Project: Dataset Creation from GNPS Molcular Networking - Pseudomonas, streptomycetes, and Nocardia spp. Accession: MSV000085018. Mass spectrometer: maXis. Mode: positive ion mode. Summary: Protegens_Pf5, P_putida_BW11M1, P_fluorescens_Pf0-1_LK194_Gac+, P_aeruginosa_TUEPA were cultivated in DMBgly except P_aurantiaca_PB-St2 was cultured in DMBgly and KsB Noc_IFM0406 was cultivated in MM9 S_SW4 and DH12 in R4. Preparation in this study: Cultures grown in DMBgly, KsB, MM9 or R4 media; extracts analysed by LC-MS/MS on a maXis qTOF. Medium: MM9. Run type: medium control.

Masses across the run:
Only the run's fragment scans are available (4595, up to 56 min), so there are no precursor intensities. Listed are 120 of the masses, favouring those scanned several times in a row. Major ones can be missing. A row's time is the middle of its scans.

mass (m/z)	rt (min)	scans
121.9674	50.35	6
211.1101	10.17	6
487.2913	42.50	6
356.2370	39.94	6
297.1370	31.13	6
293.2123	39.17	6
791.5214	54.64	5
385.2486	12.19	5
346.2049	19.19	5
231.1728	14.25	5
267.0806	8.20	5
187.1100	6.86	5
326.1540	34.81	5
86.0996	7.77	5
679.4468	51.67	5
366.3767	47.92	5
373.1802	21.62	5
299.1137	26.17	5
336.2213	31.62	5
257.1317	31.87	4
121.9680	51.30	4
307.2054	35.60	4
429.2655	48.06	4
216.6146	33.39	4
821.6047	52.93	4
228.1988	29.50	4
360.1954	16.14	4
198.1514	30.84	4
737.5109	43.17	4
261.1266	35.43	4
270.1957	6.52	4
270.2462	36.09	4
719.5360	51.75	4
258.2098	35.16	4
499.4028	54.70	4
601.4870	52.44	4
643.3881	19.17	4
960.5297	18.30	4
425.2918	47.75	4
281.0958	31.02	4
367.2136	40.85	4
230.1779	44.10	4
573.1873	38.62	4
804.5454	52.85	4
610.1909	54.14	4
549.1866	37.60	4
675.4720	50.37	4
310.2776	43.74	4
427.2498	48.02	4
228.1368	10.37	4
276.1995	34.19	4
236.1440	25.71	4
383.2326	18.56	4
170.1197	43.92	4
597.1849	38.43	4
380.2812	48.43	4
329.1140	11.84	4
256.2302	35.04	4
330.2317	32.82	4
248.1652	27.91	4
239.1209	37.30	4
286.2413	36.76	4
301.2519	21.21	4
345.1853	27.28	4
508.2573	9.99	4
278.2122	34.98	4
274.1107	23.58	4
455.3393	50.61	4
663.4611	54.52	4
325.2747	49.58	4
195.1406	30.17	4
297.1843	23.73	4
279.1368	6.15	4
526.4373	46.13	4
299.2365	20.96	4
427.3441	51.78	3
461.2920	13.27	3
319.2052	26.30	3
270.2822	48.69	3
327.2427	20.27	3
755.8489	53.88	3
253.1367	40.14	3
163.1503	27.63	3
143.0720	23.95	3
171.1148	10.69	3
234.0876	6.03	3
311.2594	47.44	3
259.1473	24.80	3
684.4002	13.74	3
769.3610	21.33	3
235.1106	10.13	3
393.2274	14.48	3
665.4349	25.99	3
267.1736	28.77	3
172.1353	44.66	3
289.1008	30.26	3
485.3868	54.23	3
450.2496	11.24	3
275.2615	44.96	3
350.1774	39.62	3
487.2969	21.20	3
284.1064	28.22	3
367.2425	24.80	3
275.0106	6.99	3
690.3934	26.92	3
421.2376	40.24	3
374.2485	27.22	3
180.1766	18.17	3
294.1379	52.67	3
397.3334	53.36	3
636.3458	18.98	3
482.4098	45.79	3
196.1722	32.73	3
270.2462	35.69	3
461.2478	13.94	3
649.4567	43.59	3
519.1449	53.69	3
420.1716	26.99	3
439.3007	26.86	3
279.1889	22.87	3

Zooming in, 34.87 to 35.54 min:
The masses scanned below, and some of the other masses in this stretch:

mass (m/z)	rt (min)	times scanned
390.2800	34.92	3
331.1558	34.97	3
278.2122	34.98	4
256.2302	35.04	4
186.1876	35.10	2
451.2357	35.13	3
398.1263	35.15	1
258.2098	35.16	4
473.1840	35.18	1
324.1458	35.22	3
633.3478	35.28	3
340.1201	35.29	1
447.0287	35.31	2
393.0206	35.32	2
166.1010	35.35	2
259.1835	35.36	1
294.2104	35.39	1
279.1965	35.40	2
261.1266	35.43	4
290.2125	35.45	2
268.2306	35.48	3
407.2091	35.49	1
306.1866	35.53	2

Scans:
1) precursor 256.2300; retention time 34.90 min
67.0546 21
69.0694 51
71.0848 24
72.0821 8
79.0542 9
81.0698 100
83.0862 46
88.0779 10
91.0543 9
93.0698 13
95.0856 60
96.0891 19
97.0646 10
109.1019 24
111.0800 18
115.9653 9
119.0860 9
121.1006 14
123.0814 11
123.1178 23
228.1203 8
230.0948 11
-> Peaks explained: 95.0856 C7H11+, 81.0698 C6H9+. Tentative composition C15H30NO2+.

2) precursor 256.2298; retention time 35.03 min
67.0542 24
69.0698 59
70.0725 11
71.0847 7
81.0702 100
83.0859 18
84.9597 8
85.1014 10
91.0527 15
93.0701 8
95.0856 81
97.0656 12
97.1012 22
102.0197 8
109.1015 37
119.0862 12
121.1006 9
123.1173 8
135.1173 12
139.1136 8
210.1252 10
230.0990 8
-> Ion formula C15H30NO2+; adduct and structure open.

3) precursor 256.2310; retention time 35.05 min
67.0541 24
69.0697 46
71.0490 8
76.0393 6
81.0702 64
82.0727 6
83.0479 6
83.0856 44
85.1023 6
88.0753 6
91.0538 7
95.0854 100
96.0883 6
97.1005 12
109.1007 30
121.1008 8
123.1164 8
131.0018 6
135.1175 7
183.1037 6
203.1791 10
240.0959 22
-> Ion formula C15H30NO2+; adduct and structure open.

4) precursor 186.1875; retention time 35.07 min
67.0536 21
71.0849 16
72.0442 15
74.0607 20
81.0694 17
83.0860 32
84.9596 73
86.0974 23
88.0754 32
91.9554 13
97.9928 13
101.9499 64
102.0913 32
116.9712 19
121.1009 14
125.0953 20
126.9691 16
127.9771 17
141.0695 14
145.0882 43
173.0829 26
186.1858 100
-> Low-mass fragments fit 83.0860 C6H11+, 74.0607 C3H8NO+. Formula: undetermined. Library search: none.

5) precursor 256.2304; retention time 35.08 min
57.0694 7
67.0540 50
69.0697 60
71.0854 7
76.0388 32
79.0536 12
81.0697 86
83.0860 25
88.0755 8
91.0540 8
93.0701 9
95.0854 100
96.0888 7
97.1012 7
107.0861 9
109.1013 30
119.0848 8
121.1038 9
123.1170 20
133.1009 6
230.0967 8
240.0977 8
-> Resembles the [M+H]+ spectrum of FA 13:1 amide of glycine (m/z 270.2064); the precursor differs by +H2 -O. So [M+H]+ of C15H29NO2. The scaffold is a hypothesis.

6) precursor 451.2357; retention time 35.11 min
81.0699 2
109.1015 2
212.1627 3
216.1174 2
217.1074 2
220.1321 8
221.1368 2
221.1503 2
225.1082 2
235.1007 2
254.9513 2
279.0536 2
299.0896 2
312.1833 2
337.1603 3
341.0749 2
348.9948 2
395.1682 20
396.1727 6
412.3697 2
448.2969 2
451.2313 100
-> Mass differences fit C4H8 to 395.1682. Low-mass fragments fit 109.1015 C8H13+, 81.0699 C6H9+. Formula: undetermined. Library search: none.

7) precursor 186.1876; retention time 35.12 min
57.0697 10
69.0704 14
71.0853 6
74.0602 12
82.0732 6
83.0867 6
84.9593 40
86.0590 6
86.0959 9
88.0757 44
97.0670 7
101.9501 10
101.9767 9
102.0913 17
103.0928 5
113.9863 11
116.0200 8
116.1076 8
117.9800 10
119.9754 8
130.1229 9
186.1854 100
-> Mass differences fit C4H8 to 130.1229. Low-mass fragments fit 116.1076 C6H14NO+, 69.0704 C5H9+. Formula: undetermined. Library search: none.

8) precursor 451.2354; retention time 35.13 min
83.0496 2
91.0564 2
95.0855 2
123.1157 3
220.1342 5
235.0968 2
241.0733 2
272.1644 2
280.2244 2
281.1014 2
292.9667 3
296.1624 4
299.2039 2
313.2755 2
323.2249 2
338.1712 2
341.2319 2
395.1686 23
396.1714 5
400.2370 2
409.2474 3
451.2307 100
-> Mass differences fit C4H8 to 395.1686. Assigned product ions: 395.1686 C18H28NaO8+, 341.2319 C19H33O5+, 235.0968 C13H15O4+. Tentative composition C22H36NaO8+.

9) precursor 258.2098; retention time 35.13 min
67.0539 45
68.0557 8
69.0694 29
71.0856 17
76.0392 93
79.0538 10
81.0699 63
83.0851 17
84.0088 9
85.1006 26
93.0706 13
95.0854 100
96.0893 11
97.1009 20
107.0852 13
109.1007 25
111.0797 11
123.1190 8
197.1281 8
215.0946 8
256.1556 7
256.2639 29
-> [M+H]+ of C14H27NO3; probably N-Lauroylglycine, CCCCCCCCCCCC(=O)NCC(=O)O or a near isomer. Likely class: Carboxylic acids and derivatives.

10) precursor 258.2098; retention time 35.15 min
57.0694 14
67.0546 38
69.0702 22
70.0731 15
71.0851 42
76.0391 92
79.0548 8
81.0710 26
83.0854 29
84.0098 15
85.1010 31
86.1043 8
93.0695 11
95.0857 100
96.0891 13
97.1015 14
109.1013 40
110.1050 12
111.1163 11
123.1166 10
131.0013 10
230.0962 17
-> [M+H]+ of C14H27NO3; probably N-Lauroylglycine, CCCCCCCCCCCC(=O)NCC(=O)O or a near isomer. Likely class: Carboxylic acids and derivatives.

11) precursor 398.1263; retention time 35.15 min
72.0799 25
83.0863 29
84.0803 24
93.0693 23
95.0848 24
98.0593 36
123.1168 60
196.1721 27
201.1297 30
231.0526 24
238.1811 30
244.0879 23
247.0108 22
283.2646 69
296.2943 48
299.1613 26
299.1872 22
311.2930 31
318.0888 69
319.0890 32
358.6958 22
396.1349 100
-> Low-mass fragments fit 123.1168 C9H15+, 93.0693 C7H9+, 84.0803 C5H10N+. Formula: undetermined. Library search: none.

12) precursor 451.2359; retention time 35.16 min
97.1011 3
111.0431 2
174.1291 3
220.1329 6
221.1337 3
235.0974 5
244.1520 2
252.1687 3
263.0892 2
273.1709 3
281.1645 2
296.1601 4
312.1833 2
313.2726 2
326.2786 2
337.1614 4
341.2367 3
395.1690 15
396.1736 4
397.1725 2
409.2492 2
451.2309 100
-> Mass differences fit C4H8 to 395.1690. Low-mass fragments fit 97.1011 C7H13+. Formula: undetermined. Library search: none.

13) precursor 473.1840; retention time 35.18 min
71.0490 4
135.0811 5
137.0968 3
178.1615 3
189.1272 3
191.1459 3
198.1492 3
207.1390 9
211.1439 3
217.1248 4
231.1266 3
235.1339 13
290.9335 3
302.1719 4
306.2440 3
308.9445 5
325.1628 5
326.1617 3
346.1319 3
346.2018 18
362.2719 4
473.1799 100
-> Low-mass fragments fit 137.0968 C9H13O+, 135.0811 C9H11O+, 71.0490 C4H7O+. Formula: undetermined. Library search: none.

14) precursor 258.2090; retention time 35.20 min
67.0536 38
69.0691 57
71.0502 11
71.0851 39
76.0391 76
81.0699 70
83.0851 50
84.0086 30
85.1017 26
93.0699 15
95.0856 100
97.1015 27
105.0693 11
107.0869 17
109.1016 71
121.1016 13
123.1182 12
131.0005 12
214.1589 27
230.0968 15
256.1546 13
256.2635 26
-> Peaks explained: 95.0856 C7H11+, 76.0391 C2H6NO2+. [M+H]+ of C14H27NO3; probably N-Lauroylglycine, CCCCCCCCCCCC(=O)NCC(=O)O or a near isomer.

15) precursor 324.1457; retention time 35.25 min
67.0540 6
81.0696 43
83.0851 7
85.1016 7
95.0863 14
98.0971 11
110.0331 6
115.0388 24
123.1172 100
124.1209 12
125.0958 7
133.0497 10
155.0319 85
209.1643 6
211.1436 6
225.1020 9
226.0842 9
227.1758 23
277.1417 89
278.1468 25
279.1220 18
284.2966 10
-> Likely formula C14H23NO6 ([M+Na]+, ion C14H23NNaO6+). Likely class: Fatty Acyls.

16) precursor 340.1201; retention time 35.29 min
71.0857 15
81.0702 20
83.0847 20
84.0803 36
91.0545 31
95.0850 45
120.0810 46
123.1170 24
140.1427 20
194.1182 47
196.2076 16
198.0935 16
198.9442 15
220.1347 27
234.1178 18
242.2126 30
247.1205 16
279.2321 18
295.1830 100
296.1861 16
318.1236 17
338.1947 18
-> Appears at about the same time as scan 15, and the two masses fit one molecule, C14H23NO6, as [M+Na]+ there and [M+K]+ here. From this scan alone: Low-mass fragments fit 123.1170 C9H15+, 120.0810 C8H10N+, 91.0545 C7H7+, 84.0803 C5H10N+, 81.0702 C6H9+. Formula: undetermined. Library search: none.

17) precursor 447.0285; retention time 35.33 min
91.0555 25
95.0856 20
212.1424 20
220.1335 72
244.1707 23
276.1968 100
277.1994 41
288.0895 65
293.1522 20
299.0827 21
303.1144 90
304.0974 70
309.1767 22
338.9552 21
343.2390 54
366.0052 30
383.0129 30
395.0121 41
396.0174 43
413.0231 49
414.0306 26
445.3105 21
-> Low-mass fragments fit 95.0856 C7H11+. Formula: undetermined. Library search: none.

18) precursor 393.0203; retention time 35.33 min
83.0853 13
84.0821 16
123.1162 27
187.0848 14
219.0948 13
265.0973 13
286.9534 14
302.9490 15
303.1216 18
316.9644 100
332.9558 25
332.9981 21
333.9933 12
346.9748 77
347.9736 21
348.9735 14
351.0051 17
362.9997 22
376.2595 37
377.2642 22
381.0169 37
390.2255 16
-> Mass differences fit C2H6O to 346.9748. Low-mass fragments fit 83.0853 C6H11+. Formula: undetermined. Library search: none.

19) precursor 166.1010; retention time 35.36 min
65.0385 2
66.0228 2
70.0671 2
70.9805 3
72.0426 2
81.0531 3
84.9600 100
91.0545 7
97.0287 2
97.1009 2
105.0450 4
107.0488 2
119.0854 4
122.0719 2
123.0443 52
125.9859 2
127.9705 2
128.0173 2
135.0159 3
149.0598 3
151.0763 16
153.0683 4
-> Low-mass fragments fit 123.0443 C7H7O2+, 91.0545 C7H7+. Formula: undetermined. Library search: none.

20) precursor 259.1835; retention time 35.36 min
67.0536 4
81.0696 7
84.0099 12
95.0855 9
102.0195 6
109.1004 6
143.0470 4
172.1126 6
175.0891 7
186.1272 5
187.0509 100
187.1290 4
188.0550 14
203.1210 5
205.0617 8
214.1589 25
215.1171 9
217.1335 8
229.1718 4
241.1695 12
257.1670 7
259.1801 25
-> Mass differences fit H2O to 241.1695, CH3NO to 214.1589. Low-mass fragments fit 95.0855 C7H11+, 81.0696 C6H9+. Formula: undetermined. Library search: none.

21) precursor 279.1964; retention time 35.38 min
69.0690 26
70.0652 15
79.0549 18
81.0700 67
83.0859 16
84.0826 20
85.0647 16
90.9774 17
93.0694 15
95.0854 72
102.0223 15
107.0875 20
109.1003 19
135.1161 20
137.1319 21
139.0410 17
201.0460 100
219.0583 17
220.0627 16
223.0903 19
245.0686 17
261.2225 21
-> Low-mass fragments fit 95.0854 C7H11+, 85.0647 C5H9O+, 83.0859 C6H11+, 81.0700 C6H9+, 79.0549 C6H7+. Formula: undetermined. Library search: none.

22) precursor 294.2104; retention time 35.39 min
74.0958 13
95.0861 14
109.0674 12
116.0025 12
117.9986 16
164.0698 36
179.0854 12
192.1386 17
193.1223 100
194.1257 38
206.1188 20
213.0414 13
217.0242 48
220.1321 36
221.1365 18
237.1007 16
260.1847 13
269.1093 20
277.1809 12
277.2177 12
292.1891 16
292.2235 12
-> Mass differences fit NH3 to 277.1809. Formula: undetermined. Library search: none.

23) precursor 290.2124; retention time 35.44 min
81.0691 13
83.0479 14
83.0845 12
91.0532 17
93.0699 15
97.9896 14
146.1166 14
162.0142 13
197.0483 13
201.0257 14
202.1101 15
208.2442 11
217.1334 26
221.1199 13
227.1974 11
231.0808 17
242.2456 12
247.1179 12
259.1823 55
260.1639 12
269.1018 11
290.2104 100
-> Tentative composition C16H29NNaO2+. Another ion of the same compound would help confirm this.

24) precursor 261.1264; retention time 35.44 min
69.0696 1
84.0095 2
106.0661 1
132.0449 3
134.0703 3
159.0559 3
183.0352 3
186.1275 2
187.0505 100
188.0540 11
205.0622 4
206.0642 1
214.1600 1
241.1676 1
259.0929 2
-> Tentative composition C14H17N2O3+.

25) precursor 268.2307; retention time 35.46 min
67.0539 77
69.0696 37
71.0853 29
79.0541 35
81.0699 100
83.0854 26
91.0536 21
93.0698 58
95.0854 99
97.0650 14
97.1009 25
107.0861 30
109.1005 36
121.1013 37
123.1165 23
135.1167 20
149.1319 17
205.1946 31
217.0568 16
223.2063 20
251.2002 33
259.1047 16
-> Tentative composition C16H30NO2+.

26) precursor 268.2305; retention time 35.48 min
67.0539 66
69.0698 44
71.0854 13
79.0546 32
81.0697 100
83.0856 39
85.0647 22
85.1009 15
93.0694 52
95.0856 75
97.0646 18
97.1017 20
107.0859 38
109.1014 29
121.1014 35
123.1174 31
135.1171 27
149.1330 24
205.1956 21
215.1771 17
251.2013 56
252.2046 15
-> Tentative composition C16H30NO2+.

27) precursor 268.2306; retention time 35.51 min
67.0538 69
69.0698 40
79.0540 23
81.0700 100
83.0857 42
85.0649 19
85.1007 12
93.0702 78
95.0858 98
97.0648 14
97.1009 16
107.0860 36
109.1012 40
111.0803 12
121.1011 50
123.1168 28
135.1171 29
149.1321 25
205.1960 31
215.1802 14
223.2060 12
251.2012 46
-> Tentative composition C16H30NO2+.

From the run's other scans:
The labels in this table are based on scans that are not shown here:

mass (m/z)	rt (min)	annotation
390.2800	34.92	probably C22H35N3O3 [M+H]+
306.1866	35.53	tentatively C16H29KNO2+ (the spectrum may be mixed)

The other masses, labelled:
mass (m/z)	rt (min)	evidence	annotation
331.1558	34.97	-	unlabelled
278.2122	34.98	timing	probably [M+Na]+ of the molecule that gives 256.2302 (C15H29NO2)
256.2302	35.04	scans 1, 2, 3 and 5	probably C15H29NO2 [M+H]+
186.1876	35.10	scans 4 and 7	unlabelled
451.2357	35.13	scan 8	tentatively C22H36NaO8+, in a PEG-type series, so probably a contaminant
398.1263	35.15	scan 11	unlabelled
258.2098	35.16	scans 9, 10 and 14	likely N-Lauroylglycine or an isomer, C14H27NO3 [M+H]+
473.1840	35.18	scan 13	unlabelled
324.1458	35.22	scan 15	probably C14H23NO6 [M+Na]+
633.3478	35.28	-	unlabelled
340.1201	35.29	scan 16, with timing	probably [M+K]+ of the molecule that gives 324.1458 (C14H23NO6)
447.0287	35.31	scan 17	unlabelled
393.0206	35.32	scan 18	unlabelled
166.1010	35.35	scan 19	unlabelled
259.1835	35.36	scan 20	unlabelled
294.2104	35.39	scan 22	unlabelled
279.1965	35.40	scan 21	unlabelled
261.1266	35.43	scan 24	tentatively C14H17N2O3+
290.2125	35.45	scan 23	tentatively C16H29NNaO2+
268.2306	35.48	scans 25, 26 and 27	tentatively C16H30NO2+
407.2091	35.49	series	likely a PEG-type polymer or detergent, in a series with steps of C2H4O

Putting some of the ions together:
- At 35.04 min, 2 masses probably come from one molecule, C15H29NO2: 256.2302 [M+H]+ and 278.2122 [M+Na]+.
- At 35.22 min, 2 masses probably come from one molecule, C14H23NO6: 324.1458 [M+Na]+ and 340.1201 [M+K]+.